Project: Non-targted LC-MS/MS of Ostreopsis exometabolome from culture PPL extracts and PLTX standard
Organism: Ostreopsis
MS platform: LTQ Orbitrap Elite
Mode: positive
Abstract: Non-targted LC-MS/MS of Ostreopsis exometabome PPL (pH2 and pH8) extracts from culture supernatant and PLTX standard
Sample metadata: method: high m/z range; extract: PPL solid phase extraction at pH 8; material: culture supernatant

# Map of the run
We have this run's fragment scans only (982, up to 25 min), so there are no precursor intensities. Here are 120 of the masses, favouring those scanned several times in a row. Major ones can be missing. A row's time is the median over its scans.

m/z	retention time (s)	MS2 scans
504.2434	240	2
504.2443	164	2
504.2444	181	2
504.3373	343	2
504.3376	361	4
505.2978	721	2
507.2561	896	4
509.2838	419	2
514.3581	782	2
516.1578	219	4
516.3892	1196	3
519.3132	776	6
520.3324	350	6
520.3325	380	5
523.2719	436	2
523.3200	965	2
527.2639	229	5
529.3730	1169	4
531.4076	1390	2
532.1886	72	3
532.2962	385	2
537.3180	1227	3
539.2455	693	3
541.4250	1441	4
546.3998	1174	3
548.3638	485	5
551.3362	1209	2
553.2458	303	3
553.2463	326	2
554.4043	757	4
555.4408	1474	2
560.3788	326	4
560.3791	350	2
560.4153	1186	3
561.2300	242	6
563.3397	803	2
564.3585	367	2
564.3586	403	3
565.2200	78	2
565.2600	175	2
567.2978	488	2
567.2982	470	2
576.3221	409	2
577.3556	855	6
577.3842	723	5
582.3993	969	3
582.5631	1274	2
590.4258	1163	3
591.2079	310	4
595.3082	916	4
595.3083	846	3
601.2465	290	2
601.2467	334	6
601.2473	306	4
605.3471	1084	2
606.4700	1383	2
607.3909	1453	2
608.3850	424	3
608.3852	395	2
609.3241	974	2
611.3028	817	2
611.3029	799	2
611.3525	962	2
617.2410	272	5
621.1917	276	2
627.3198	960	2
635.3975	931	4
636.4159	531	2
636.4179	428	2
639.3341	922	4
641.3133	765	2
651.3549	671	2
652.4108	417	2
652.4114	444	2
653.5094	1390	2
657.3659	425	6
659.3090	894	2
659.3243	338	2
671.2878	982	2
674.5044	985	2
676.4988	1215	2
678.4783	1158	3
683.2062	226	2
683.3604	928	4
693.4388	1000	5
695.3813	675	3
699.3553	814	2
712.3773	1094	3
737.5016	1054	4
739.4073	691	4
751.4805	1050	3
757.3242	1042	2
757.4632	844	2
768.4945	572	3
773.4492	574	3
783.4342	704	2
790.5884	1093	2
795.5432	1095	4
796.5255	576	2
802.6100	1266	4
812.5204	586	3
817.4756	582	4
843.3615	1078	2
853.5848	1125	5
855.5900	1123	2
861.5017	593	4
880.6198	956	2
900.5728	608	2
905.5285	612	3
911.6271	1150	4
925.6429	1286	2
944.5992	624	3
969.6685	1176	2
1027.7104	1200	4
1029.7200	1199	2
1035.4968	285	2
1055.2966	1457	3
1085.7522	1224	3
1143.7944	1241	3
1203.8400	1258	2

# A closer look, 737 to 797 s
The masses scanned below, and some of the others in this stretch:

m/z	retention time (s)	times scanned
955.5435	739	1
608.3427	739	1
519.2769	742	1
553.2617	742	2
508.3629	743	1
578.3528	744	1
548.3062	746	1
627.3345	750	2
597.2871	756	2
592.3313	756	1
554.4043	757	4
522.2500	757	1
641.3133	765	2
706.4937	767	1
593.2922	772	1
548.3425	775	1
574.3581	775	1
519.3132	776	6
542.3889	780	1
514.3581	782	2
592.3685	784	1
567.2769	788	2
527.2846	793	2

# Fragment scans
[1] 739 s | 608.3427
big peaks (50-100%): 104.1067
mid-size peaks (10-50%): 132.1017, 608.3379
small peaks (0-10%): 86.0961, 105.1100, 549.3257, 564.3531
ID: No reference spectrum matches. Ranked ion formulas (unconfirmed): C32H50NO10+, score 0.72. By mass alone: 132.1017 C6H14NO2+, 104.1067 C5H14NO+.

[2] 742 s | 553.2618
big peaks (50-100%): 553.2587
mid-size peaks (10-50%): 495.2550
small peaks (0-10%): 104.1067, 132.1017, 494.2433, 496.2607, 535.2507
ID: Likely formula C26H42O11 ([M+Na]+, ion C26H42NaO11+).
Assigned peaks: 553.2587 = C26H42NaO11+ precursor | 535.2507 = C26H40NaO10+ (loss of H2O) | 495.2550 = C24H40NaO9+ (loss of C2H2O2)

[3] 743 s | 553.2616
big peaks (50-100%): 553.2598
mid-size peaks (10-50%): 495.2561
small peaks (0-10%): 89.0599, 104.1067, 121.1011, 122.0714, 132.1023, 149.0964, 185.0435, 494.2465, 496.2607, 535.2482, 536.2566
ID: Likely formula C26H42O11 ([M+Na]+, ion C26H42NaO11+).
Assigned peaks: 553.2598 = C26H42NaO11+ precursor | 535.2482 = C26H40NaO10+ (loss of H2O) | 185.0435 = C8H9O5+ | 121.1011 = C9H13+

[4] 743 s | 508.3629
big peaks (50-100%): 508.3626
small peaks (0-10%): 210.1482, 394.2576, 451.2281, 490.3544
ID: Tentative composition C29H50NO6+.
Assigned peaks: 508.3626 = C29H50NO6+ precursor | 490.3544 = C29H48NO5+ (loss of H2O) | 394.2576 = C22H36NO5+ (loss of C7H14O) | 210.1482 = C12H20NO2+

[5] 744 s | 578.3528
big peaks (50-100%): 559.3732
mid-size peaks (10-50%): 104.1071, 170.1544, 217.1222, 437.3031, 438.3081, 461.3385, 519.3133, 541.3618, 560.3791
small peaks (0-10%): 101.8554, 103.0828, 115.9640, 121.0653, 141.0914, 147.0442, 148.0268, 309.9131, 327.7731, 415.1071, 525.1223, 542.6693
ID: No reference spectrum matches. No formula scored well. By mass alone: 170.1544 C10H20NO+, 141.0914 C8H13O2+, 121.0653 C8H9O+, 104.1071 C5H14NO+.

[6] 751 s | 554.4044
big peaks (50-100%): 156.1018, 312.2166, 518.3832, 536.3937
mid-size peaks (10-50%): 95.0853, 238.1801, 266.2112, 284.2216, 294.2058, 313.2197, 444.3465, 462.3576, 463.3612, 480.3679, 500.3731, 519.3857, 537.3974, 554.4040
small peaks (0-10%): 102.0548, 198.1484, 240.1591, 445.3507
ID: Composition C31H56NO7+; not identified further.
Assigned peaks: 554.4040 = C31H56NO7+ precursor | 536.3937 = C31H54NO6+ (loss of H2O) | 518.3832 = C31H52NO5+ (loss of 2 H2O) | 500.3731 = C31H50NO4+ (loss of 3 H2O) | 480.3679 = C28H50NO5+ (loss of C3H6O2) | 462.3576 = C28H48NO4+ (loss of C3H8O3) | 444.3465 = C28H46NO3+ | 312.2166 = C17H30NO4+ | 294.2058 = C17H28NO3+ | 284.2216 = C16H30NO3+ | 266.2112 = C16H28NO2+ | 240.1591 = C13H22NO3+ | 238.1801 = C14H24NO2+ | 198.1484 = C11H20NO2+ | 156.1018 = C8H14NO2+ | 102.0548 = C4H8NO2+ | 95.0853 = C7H11+

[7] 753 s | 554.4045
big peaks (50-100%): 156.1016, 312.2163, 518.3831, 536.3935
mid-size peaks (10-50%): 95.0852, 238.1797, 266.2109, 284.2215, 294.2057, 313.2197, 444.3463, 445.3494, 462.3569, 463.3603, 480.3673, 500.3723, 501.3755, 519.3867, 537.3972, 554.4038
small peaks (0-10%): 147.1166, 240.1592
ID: Composition C31H56NO7+; not identified further.
Assigned peaks: 554.4038 = C31H56NO7+ precursor | 536.3935 = C31H54NO6+ (loss of H2O) | 518.3831 = C31H52NO5+ (loss of 2 H2O) | 500.3723 = C31H50NO4+ (loss of 3 H2O) | 480.3673 = C28H50NO5+ (loss of C3H6O2) | 462.3569 = C28H48NO4+ (loss of C3H8O3) | 444.3463 = C28H46NO3+ | 312.2163 = C17H30NO4+ | 294.2057 = C17H28NO3+ | 284.2215 = C16H30NO3+ | 266.2109 = C16H28NO2+ | 240.1592 = C13H22NO3+ | 238.1797 = C14H24NO2+ | 156.1016 = C8H14NO2+ | 147.1166 = C11H15+ | 95.0852 = C7H11+

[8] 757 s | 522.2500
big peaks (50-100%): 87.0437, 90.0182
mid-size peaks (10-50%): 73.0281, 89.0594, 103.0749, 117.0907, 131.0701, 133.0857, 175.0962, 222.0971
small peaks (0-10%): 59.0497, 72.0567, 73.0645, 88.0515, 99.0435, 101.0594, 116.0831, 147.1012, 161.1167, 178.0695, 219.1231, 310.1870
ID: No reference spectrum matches. Ranked ion formulas (unconfirmed): C30H36NO7+, score 0.30. By mass alone: 147.1012 C7H15O3+, 133.0857 C6H13O3+, 131.0701 C6H11O3+, 89.0594 C4H9O2+, 87.0437 C4H7O2+, 73.0281 C3H5O2+.

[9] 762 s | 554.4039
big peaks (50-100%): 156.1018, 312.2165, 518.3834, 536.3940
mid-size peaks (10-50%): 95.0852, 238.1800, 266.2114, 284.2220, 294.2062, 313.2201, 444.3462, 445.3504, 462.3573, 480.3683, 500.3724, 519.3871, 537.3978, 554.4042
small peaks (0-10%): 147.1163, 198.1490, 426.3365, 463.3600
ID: Composition C31H56NO7+; not identified further.
Assigned peaks: 554.4042 = C31H56NO7+ precursor | 536.3940 = C31H54NO6+ (loss of H2O) | 518.3834 = C31H52NO5+ (loss of 2 H2O) | 500.3724 = C31H50NO4+ (loss of 3 H2O) | 480.3683 = C28H50NO5+ (loss of C3H6O2) | 462.3573 = C28H48NO4+ (loss of C3H8O3) | 444.3462 = C28H46NO3+ | 426.3365 = C28H44NO2+ | 312.2165 = C17H30NO4+ | 294.2062 = C17H28NO3+ | 284.2220 = C16H30NO3+ | 266.2114 = C16H28NO2+ | 238.1800 = C14H24NO2+ | 198.1490 = C11H20NO2+ | 156.1018 = C8H14NO2+ | 147.1163 = C11H15+ | 95.0852 = C7H11+

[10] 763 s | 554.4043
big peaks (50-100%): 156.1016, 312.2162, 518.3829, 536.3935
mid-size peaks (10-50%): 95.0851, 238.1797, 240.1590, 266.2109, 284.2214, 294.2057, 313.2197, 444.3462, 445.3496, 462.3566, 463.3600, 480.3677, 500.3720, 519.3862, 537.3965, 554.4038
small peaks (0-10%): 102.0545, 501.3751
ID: Composition C31H56NO7+; not identified further.
Assigned peaks: 554.4038 = C31H56NO7+ precursor | 536.3935 = C31H54NO6+ (loss of H2O) | 518.3829 = C31H52NO5+ (loss of 2 H2O) | 500.3720 = C31H50NO4+ (loss of 3 H2O) | 480.3677 = C28H50NO5+ (loss of C3H6O2) | 462.3566 = C28H48NO4+ (loss of C3H8O3) | 444.3462 = C28H46NO3+ | 312.2162 = C17H30NO4+ | 294.2057 = C17H28NO3+ | 284.2214 = C16H30NO3+ | 266.2109 = C16H28NO2+ | 240.1590 = C13H22NO3+ | 238.1797 = C14H24NO2+ | 156.1016 = C8H14NO2+ | 102.0545 = C4H8NO2+ | 95.0851 = C7H11+

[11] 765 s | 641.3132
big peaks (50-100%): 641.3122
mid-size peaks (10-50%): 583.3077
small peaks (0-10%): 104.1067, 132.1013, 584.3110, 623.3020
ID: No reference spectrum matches. Ranked ion formulas (unconfirmed): C27H49N2O15+, score 0.29. By mass alone: 104.1067 C5H14NO+.

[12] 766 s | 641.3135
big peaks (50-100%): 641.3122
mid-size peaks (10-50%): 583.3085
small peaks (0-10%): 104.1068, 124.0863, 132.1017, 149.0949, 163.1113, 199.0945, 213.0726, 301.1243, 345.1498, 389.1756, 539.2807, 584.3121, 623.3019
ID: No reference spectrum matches. Ranked ion formulas (unconfirmed): C35H46N4NaO4S+, score 0.10. By mass alone: 132.1017 C6H14NO2+, 104.1068 C5H14NO+.

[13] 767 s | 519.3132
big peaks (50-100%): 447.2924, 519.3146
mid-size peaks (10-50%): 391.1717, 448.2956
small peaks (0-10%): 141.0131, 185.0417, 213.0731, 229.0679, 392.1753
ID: Likely formula C24H48O10 ([M+Na]+, ion C24H48NaO10+). Likely class: Carboxylic acids and derivatives.
Ranked candidates for C24H48O10 [M+Na]+: CC(O)COC(C)COC(C)COC(C)COC(C)COC(C)COC(C)COCCC(=O)O: 0.22 | CC(O)COC(C)COC(C)COC(C)COC(C)COC(C)COC(C)COC(C)C(=O)O (in silico): 0.04 | CCCCCCCOCCOCCOCCOCCOCCOCCOCCOCCC(=O)O: 0.03 | CC(CO)OCC(C)OCC(C)OCC(C)OCC(C)OCC(C)OCC(C)OCCC(=O)O (in silico): 0.03 | something else: 0.68
Assigned peaks: 519.3146 = C24H48NaO10+ precursor | 185.0417 = C6H10NaO5+

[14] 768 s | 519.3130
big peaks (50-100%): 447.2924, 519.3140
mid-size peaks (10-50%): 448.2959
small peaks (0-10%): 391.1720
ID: Likely formula C24H48O10 ([M+Na]+, ion C24H48NaO10+). Likely class: Carboxylic acids and derivatives.
Ranked candidates for C24H48O10 [M+Na]+: CC(O)COC(C)COC(C)COC(C)COC(C)COC(C)COC(C)COCCC(=O)O: 0.22 | CC(O)COC(C)COC(C)COC(C)COC(C)COC(C)COC(C)COC(C)C(=O)O (in silico): 0.04 | CCCCCCCOCCOCCOCCOCCOCCOCCOCCOCCC(=O)O: 0.03 | CC(CO)OCC(C)OCC(C)OCC(C)OCC(C)OCC(C)OCC(C)OCCC(=O)O (in silico): 0.03 | something else: 0.68

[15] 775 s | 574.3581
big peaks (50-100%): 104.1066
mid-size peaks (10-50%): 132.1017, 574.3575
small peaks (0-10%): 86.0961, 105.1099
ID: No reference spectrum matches. Ranked ion formulas (unconfirmed): C29H52NO10+, score 0.89. The first would be C29H51NO10 as [M+H]+. If C29H52NO10+: peaks explained: 132.1017 C6H14NO2+, 104.1066 C5H14NO+, 86.0961 C5H12N+.

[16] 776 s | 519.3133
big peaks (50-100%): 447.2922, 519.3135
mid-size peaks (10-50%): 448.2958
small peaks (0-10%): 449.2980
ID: Likely formula C24H48O10 ([M+Na]+, ion C24H48NaO10+). Likely class: Carboxylic acids and derivatives.
Ranked candidates for C24H48O10 [M+Na]+: CC(O)COC(C)COC(C)COC(C)COC(C)COC(C)COC(C)COCCC(=O)O: 0.22 | CC(O)COC(C)COC(C)COC(C)COC(C)COC(C)COC(C)COC(C)C(=O)O (in silico): 0.04 | CCCCCCCOCCOCCOCCOCCOCCOCCOCCOCCC(=O)O: 0.03 | CC(CO)OCC(C)OCC(C)OCC(C)OCC(C)OCC(C)OCC(C)OCCC(=O)O (in silico): 0.03 | something else: 0.68

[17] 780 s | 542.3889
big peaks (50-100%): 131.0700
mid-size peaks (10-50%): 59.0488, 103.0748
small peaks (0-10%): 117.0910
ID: Likely formula C26H52O10 ([M+NH4]+, ion C26H56NO10+).
Assigned peaks: 131.0700 = C6H11O3+ | 117.0910 = C6H13O2+ | 103.0748 = C5H11O2+ | 59.0488 = C3H7O+

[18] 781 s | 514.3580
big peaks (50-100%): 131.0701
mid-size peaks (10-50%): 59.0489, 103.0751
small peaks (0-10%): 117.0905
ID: Likely formula C24H48O10 ([M+NH4]+, ion C24H52NO10+).
Ranked candidates for C24H48O10 [M+NH4]+: CC(O)COC(C)COC(C)COC(C)COC(C)COC(C)COC(C)COC(C)C(=O)O (in silico): 0.16 | CC(O)COC(C)COC(C)COC(C)C(=O)OC(C)COC(C)COC(C)COC(C)CO: 0.08 | CC(O)COC(C)COC(C)COC(C)COC(C)COC(C)COC(C)COCCC(=O)O: 0.04 | something else: 0.72
Assigned peaks: 131.0701 = C6H11O3+ | 117.0905 = C6H13O2+ | 103.0751 = C5H11O2+ | 59.0489 = C3H7O+

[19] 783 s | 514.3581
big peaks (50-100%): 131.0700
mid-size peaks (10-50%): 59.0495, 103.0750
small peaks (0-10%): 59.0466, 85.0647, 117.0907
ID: Likely formula C24H48O10 ([M+NH4]+, ion C24H52NO10+). Likely class: Organooxygen compounds.
Ranked candidates for C24H48O10 [M+NH4]+: CC(O)COC(C)COC(C)COC(C)COC(C)COC(C)COC(C)COC(C)C(=O)O (in silico): 0.13 | CC(O)COC(C)COC(C)COC(C)COC(C)COC(C)COC(C)COCCC(=O)O: 0.10 | CC(O)COC(C)COC(C)COC(C)C(=O)OC(C)COC(C)COC(C)COC(C)CO: 0.04 | something else: 0.73
Assigned peaks: 131.0700 = C6H11O3+ | 117.0907 = C6H13O2+ | 103.0750 = C5H11O2+ | 59.0495 = C3H7O+

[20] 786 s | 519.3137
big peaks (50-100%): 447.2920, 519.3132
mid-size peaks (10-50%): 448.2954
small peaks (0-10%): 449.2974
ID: Likely formula C24H48O10 ([M+Na]+, ion C24H48NaO10+). Likely class: Carboxylic acids and derivatives.
Ranked candidates for C24H48O10 [M+Na]+: CC(O)COC(C)COC(C)COC(C)COC(C)COC(C)COC(C)COCCC(=O)O: 0.22 | CC(O)COC(C)COC(C)COC(C)COC(C)COC(C)COC(C)COC(C)C(=O)O (in silico): 0.04 | CCCCCCCOCCOCCOCCOCCOCCOCCOCCOCCC(=O)O: 0.03 | CC(CO)OCC(C)OCC(C)OCC(C)OCC(C)OCC(C)OCC(C)OCCC(=O)O (in silico): 0.03 | something else: 0.68
Assigned peaks: 519.3132 = C24H48NaO10+ precursor | 447.2920 = C21H44NaO8+ (loss of C3H4O2)

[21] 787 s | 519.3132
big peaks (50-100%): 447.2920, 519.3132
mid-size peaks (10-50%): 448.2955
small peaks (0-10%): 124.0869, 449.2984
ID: Likely formula C24H48O10 ([M+Na]+, ion C24H48NaO10+). A better scan would help confirm this.
Ranked candidates for C24H48O10 [M+Na]+: CC(O)COC(C)COC(C)COC(C)COC(C)COC(C)COC(C)COCCC(=O)O: 0.16 | CC(O)COC(C)COC(C)COC(C)COC(C)COC(C)COC(C)COC(C)C(=O)O (in silico): 0.03 | something else: 0.81
Assigned peaks: 519.3132 = C24H48NaO10+ precursor | 447.2920 = C21H44NaO8+ (loss of C3H4O2)

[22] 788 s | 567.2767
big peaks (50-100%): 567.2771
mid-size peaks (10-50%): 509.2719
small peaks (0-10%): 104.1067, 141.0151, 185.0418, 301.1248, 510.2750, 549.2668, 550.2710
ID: Likely formula C27H44O11 ([M+Na]+, ion C27H44NaO11+). Likely class: Steroids and steroid derivatives.
Ranked candidates for C27H44O11 [M+Na]+: CC12CCC(C3(O)OC(C(=O)O)C(O)C(O)C3O)CC1CCC1C2C(O)CC2(C)C1CCC2(O)C(O)CO: 0.10 | something else: 0.90
Assigned peaks: 567.2771 = C27H44NaO11+ precursor | 549.2668 = C27H42NaO10+ (loss of H2O) | 301.1248 = C12H22NaO7+ | 185.0418 = C6H10NaO5+ | 141.0151 = C4H6NaO4+

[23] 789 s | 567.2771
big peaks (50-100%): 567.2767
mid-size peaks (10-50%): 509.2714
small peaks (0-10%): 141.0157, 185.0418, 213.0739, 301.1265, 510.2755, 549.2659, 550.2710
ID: Likely formula C27H44O11 ([M+Na]+, ion C27H44NaO11+). Likely class: Steroids and steroid derivatives.
Ranked candidates for C27H44O11 [M+Na]+: CC12CCC(C3(O)OC(C(=O)O)C(O)C(O)C3O)CC1CCC1C2C(O)CC2(C)C1CCC2(O)C(O)CO: 0.10 | something else: 0.90
Assigned peaks: 567.2767 = C27H44NaO11+ precursor | 549.2659 = C27H42NaO10+ (loss of H2O) | 213.0739 = C8H14NaO5+ | 185.0418 = C6H10NaO5+ | 141.0157 = C4H6NaO4+

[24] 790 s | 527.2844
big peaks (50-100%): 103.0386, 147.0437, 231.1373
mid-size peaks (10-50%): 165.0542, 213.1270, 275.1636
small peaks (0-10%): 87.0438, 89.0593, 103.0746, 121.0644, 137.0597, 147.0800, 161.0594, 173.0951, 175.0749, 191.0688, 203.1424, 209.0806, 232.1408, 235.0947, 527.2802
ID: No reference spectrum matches. Ranked ion formulas (unconfirmed): C27H43O10+, score 0.82. If C27H43O10+: peaks explained: 275.1636 C17H23O3+, 231.1373 C15H19O2+, 213.1270 C15H17O+, 209.0806 C11H13O4+, 175.0749 C11H11O2+, 165.0542 C9H9O3+, 147.0800 C10H11O+, 147.0437 C9H7O2+, 137.0597 C8H9O2+, 121.0644 C8H9O+, 103.0746 C5H11O2+, 103.0386 C4H7O3+, 89.0593 C4H9O2+, 87.0438 C4H7O2+.

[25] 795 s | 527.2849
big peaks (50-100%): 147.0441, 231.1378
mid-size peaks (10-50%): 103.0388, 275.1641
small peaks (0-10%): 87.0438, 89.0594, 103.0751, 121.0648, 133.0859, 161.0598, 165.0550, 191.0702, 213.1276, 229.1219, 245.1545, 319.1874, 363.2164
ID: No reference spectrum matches. Ranked ion formulas (unconfirmed): C27H43O10+, score 0.85. If C27H43O10+: fragment formulas: 275.1641 C17H23O3+, 231.1378 C15H19O2+, 165.0550 C9H9O3+, 147.0441 C9H7O2+, 103.0388 C4H7O3+, 87.0438 C4H7O2+.

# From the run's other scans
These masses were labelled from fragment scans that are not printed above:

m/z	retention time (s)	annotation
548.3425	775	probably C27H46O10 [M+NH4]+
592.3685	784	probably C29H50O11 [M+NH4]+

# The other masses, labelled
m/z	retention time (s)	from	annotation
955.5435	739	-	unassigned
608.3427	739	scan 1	unassigned
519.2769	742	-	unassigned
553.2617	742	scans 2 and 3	probably C26H42O11 [M+Na]+
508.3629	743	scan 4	tentatively C29H50NO6+
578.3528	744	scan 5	unassigned
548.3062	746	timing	probably [M+NH4]+ of the molecule that gives 553.2617 (C26H42O11)
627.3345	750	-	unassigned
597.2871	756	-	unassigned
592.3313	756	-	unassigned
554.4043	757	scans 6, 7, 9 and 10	C31H56NO7+
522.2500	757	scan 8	unassigned
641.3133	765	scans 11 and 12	unassigned
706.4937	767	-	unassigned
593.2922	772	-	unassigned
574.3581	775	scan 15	unassigned
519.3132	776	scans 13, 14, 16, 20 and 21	probably C24H48O10 [M+Na]+
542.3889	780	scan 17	probably C26H52O10 [M+NH4]+
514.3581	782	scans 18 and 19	probably C24H48O10 [M+NH4]+
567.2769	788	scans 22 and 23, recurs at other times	probably C27H44O11 [M+Na]+ (perhaps background, or a peak's tail)
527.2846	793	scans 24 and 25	unassigned

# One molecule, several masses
- At 742 s, 2 masses probably come from one molecule, C26H42O11: 553.2617 [M+Na]+ and 548.3062 [M+NH4]+.